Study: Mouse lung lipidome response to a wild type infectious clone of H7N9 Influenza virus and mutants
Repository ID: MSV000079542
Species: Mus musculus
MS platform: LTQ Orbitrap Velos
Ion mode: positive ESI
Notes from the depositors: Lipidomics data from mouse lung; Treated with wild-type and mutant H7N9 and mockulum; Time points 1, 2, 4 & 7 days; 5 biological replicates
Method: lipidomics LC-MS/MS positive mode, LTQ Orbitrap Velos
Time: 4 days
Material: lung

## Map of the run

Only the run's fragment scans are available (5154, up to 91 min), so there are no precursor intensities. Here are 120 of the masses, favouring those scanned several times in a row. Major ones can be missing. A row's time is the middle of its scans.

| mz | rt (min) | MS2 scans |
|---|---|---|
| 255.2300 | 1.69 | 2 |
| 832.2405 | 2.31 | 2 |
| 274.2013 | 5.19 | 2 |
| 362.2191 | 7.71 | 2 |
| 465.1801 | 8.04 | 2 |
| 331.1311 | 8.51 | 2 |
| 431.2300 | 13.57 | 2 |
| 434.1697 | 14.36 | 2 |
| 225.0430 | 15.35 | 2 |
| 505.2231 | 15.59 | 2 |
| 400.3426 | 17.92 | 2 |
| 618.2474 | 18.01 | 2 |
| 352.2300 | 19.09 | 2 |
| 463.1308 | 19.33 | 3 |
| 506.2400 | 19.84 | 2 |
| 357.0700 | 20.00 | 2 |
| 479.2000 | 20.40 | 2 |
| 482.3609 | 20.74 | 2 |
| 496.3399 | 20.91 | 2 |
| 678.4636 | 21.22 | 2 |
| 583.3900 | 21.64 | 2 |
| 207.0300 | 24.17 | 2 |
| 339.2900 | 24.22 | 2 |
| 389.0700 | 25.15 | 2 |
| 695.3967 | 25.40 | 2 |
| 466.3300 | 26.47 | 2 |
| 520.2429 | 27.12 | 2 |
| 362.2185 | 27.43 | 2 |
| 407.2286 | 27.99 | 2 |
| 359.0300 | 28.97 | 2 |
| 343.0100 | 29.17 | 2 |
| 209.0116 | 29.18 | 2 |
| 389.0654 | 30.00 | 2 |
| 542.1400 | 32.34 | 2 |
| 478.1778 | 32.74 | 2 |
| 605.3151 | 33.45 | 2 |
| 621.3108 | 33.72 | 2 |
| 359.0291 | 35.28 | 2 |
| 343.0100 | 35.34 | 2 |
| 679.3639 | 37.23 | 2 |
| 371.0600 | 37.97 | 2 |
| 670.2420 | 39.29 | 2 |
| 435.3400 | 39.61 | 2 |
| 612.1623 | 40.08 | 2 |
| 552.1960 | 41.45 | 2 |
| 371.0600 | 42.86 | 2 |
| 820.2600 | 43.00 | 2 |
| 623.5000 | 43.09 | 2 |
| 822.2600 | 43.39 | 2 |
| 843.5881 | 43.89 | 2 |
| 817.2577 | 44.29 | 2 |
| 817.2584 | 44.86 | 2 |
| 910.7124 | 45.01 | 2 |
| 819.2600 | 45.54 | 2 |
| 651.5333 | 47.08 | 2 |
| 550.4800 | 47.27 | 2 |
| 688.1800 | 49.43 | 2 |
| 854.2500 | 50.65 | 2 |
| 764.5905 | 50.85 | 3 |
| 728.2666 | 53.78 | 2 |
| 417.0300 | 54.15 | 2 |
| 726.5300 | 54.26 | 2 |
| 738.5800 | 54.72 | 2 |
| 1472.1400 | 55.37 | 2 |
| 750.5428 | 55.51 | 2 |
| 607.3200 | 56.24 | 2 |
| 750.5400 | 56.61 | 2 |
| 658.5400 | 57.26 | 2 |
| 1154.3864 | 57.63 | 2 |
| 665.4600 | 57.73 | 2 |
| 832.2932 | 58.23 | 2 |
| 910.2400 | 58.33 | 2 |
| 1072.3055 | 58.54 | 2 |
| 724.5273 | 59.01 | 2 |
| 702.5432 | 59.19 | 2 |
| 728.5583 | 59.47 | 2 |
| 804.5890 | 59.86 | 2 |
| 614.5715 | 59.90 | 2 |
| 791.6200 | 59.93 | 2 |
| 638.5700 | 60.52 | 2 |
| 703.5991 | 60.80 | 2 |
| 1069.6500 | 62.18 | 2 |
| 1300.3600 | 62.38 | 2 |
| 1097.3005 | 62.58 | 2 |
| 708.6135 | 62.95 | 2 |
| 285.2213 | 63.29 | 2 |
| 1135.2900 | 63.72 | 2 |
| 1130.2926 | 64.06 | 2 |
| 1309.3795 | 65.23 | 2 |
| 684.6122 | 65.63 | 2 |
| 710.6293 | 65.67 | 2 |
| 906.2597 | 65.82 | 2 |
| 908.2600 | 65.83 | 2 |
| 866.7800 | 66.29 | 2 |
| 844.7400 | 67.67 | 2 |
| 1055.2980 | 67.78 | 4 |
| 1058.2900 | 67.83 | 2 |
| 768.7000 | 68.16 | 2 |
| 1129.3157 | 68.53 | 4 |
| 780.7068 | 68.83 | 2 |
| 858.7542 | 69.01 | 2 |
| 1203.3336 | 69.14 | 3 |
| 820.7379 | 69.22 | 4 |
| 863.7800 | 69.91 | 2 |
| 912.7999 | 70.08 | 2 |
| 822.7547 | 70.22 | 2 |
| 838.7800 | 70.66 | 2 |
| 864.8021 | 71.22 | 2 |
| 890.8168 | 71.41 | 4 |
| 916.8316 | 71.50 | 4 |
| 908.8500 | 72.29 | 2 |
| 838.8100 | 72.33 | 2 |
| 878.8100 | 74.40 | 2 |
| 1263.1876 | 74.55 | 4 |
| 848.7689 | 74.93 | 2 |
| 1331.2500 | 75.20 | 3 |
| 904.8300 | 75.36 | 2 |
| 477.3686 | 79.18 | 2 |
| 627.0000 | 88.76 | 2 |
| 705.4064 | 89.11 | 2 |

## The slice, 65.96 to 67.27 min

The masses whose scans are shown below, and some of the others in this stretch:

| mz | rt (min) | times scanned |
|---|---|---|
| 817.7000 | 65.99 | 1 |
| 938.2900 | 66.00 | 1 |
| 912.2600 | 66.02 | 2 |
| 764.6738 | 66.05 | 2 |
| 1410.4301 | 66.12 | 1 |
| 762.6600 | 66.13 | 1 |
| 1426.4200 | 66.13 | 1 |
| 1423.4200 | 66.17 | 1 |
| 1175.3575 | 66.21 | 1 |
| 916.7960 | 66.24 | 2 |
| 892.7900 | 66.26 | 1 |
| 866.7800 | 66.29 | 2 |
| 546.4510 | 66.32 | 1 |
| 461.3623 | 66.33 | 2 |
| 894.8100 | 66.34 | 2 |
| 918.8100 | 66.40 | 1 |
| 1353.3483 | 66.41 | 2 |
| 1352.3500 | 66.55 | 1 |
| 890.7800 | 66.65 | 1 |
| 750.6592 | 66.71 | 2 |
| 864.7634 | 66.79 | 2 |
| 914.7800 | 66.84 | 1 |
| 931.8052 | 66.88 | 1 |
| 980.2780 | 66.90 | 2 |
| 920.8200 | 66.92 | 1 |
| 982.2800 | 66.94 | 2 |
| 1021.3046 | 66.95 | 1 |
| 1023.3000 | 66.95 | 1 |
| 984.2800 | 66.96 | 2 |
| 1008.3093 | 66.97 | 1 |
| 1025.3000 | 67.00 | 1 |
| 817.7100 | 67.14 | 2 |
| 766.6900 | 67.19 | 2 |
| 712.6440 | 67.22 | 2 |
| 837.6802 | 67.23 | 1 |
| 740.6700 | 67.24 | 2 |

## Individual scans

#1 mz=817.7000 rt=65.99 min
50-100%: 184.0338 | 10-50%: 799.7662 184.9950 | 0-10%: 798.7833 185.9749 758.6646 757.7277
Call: Ion formula probably C50H93N2O6+. Another ion of the same compound would help confirm this. Some main peaks are unassigned, so the spectrum may be mixed.

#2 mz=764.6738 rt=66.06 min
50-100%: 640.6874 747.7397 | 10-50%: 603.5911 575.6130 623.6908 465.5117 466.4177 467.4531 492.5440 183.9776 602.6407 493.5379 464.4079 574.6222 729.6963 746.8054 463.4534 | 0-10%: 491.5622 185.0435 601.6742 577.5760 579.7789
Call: Ion formula probably C47H90NO6+. This scan alone may not settle the call.

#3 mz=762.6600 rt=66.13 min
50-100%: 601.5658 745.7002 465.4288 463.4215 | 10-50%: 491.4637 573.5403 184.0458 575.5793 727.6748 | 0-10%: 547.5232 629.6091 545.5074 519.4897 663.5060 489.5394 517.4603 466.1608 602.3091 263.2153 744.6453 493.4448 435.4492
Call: Ion formula probably C47H88NO6+.

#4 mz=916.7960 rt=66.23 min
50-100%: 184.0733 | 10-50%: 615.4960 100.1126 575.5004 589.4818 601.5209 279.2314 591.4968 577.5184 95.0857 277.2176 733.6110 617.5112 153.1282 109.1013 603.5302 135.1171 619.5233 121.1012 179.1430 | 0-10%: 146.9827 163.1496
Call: Fragments with one fitting formula: 153.1282 C10H17O+, 135.1171 C10H15+, 121.1012 C9H13+, 109.1013 C8H13+, 100.1126 C6H14N+, 95.0857 C7H11+. Formula: undetermined. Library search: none.

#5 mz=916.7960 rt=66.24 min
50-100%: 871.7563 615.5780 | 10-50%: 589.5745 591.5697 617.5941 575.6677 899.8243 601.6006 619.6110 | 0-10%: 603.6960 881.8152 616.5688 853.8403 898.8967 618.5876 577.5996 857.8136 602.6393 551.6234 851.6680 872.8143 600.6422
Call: Ion formula probably C57H106NO7+. This scan alone may not settle the call.

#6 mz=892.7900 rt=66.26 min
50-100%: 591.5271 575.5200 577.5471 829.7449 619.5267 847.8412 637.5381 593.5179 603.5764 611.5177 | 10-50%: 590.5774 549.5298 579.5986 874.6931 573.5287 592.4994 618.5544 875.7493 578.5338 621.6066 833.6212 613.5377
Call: Ion formula probably C55H104NO7+. What was isolated is the M+2 isotope of that ion.

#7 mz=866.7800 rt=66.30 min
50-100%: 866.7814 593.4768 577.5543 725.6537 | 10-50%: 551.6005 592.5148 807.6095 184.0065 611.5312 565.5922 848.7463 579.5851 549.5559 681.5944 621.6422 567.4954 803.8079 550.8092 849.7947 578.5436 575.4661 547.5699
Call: Ion formula probably C53H104NO7+. Another ion of the same compound would help confirm this.

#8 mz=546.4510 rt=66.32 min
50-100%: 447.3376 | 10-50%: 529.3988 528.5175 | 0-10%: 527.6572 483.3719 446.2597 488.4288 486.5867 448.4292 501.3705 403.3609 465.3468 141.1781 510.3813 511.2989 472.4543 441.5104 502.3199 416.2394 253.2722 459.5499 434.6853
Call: Ion formula probably C34H60NO4+. This scan alone may not settle the call.

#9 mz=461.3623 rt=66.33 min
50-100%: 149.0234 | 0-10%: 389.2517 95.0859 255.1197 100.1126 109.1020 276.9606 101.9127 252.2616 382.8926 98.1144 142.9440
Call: C29H49O4+; most likely C29H48O4 as [M+H]+. No structure assigned. Class: Benzene and substituted derivatives. This scan alone may not settle the call.
Structure candidates for C29H48O4 [M+H]+, most likely first: 1-O-decyl 2-O-undecyl benzene-1,2-dicarboxylate, CCCCCCCCCCCOC(=O)c1ccccc1C(=O)OCCCCCCCCCC: 13%; 2-henicosoxycarbonylbenzoic acid, CCCCCCCCCCCCCCCCCCCCCOC(=O)c1ccccc1C(=O)O: 8%; not listed: 79%
Fragment ions: m/z 149.0234 C8H5O3+

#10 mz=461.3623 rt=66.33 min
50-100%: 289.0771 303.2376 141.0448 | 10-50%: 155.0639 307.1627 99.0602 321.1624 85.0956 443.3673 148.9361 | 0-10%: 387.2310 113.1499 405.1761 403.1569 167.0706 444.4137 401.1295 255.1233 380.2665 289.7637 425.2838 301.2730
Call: Composition C29H49O4+; not identified further. This scan alone may not settle the call. Some main peaks are unassigned, so the spectrum may be mixed.

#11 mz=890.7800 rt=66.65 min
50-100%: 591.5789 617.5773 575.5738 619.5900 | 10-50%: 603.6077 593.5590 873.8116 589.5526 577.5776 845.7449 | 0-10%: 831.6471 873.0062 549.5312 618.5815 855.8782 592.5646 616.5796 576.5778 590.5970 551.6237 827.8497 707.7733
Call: Composition C55H104NO7+; not identified further. Class: Glycerolipids. This scan alone may not settle the call.
Fragment ions: m/z 575.5738 C39H75O2+; m/z 603.6077 C41H79O2+; m/z 617.5773 C40H75NO3+•; m/z 845.7449 C53H99NO6+•

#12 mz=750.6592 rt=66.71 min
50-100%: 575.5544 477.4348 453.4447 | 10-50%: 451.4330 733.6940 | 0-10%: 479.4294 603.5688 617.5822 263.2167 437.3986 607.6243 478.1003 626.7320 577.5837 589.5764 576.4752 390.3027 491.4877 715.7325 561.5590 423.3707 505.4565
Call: Composition C46H88NO6+; not identified further. This scan alone may not settle the call. Some main peaks are unassigned, so the spectrum may be mixed.

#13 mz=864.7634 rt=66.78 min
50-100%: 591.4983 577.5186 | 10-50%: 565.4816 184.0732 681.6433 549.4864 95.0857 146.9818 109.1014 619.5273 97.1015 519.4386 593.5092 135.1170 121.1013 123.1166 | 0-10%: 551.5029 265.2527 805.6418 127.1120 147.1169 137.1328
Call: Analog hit: TG 49:1 | [M+NH4]+ | delta +27.9949 | +CO. 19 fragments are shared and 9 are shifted. Likely C53H98O7, observed as [M+NH4]+. The link is tentative.
Fragment ions: m/z 95.0857 C7H11+; m/z 97.1015 C7H13+; m/z 109.1014 C8H13+; m/z 121.1013 C9H13+; m/z 123.1166 C9H15+; m/z 135.1170 C10H15+; m/z 137.1328 C10H17+; m/z 265.2527 C18H33O+; m/z 549.4864 C35H65O4+; m/z 551.5029 C35H67O4+; m/z 565.4816 C35H65O5+; m/z 577.5186 C37H69O4+; m/z 591.4983 C37H67O5+; m/z 619.5273 C39H71O5+

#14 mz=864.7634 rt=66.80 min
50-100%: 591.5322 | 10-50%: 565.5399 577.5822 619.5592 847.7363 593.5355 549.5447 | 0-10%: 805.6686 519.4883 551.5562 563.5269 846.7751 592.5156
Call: Ion formula probably C53H102NO7+.
Fragment ions: m/z 591.5322 C38H71O4+; m/z 847.7363 C53H99O7+

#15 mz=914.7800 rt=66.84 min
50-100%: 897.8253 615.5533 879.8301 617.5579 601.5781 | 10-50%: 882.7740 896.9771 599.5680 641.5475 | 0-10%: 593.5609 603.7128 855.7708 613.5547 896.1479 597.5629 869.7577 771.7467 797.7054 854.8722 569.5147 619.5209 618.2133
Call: Ion formula probably C57H104NO7+.

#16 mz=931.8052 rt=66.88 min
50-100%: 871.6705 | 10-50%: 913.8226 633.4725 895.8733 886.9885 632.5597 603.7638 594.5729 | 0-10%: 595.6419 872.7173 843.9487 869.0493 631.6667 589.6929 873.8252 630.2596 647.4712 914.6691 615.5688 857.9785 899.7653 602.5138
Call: Ion formula probably C57H107N2O7+. Another ion of the same compound would help confirm this.

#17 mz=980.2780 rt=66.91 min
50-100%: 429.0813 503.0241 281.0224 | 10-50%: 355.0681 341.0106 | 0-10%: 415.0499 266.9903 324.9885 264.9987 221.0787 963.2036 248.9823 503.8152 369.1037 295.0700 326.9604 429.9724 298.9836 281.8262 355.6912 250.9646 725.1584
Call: Reads as siloxane background ion. This scan alone may not settle the call.

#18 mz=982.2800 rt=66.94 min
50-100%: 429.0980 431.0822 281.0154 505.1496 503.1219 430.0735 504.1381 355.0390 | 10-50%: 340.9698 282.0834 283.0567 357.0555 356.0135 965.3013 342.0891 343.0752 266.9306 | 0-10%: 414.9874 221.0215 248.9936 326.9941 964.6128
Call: Reads as siloxane background ion. This scan alone may not settle the call.

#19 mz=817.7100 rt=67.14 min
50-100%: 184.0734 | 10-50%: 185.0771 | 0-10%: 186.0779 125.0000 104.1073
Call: C47H98N2O6P+; most likely C47H97N2O6P as [M+H]+. No structure assigned. Class: Sphingolipids.
Fragment ions: m/z 184.0734 C5H15NO4P+

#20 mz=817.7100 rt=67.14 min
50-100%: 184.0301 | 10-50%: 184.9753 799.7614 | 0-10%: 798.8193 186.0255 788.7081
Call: Ion formula probably C47H98N2O6P+. This scan alone may not settle the call.

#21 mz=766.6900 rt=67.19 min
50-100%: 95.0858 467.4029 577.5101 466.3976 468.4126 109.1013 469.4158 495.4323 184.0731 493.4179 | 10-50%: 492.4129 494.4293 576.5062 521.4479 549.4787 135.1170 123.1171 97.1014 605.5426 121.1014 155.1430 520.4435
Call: Fragments with one fitting formula: 135.1170 C10H15+, 123.1171 C9H15+, 121.1014 C9H13+, 109.1013 C8H13+, 97.1014 C7H13+, 95.0858 C7H11+. Formula: undetermined. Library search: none.

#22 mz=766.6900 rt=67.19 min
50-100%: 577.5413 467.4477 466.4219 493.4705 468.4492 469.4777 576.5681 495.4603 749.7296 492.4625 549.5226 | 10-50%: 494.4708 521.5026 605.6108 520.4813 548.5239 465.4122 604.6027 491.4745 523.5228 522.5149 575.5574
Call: Ion formula probably C47H92NO6+.

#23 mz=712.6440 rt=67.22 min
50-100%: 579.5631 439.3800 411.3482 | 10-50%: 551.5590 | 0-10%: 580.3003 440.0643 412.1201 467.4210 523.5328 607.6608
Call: Composition C43H86NO6+; not identified further. Class: Glycerolipids. This scan alone may not settle the call.
Fragment ions: m/z 411.3482 C25H47O4+; m/z 439.3800 C27H51O4+; m/z 551.5590 C40H71+

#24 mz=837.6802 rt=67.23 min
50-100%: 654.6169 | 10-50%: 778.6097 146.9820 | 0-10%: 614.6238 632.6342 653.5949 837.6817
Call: Likely the lipid SM 42:1;O2 (C47H95N2O6P, [M+Na]+).
Fragment ions: m/z 146.9820 C2H5NaO4P+; m/z 778.6097 C44H86NNaO6P+; m/z 837.6817 C47H95N2NaO6P+ precursor

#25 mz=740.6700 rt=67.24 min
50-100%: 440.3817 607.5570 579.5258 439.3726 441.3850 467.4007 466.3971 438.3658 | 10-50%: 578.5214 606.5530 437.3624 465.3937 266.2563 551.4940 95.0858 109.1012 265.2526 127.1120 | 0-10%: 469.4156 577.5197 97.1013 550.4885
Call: Fragments with one fitting formula: 127.1120 C8H15O+, 109.1012 C8H13+, 97.1013 C7H13+, 95.0858 C7H11+. Formula: undetermined. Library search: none.

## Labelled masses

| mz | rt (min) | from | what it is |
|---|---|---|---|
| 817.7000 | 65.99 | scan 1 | tentatively C50H93N2O6+ (the spectrum may be mixed) |
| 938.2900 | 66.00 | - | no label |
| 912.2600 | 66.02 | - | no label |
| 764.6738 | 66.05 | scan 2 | tentatively C47H90NO6+ |
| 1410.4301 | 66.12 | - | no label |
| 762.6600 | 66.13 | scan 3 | tentatively C47H88NO6+ |
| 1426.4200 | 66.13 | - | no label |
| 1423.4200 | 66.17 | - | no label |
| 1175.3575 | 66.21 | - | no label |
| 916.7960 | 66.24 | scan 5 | tentatively C57H106NO7+ |
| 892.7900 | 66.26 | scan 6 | perhaps an isotope peak of C55H104NO7+ |
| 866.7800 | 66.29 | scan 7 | tentatively C53H104NO7+ |
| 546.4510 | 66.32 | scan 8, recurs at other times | tentatively C34H60NO4+ (perhaps background, or a peak's tail) |
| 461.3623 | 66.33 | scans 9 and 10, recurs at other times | probably C29H48O4 [M+H]+ (perhaps background, or a peak's tail) |
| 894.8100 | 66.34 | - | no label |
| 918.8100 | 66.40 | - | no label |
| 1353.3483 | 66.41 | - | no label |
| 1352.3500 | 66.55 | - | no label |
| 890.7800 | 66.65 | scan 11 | probably C55H104NO7+ |
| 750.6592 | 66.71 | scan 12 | probably C46H88NO6+ (the spectrum may be mixed) |
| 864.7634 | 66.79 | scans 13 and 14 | probably C53H98O7 [M+NH4]+ |
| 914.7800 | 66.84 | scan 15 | tentatively C57H104NO7+ |
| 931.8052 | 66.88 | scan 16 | tentatively C57H107N2O7+ |
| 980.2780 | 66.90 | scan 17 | probably a siloxane background ion |
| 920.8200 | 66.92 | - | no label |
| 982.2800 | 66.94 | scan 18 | probably a siloxane background ion |
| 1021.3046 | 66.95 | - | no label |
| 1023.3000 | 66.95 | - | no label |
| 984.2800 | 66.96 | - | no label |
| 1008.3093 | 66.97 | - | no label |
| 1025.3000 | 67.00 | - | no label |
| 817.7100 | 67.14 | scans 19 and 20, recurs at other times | probably C47H97N2O6P [M+H]+ (perhaps background, or a peak's tail) |
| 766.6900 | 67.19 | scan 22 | tentatively C47H92NO6+ |
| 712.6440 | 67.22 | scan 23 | probably C43H86NO6+ |
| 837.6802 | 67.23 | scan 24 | likely SM 42:1;O2, C47H95N2O6P [M+Na]+ |
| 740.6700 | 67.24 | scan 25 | no label |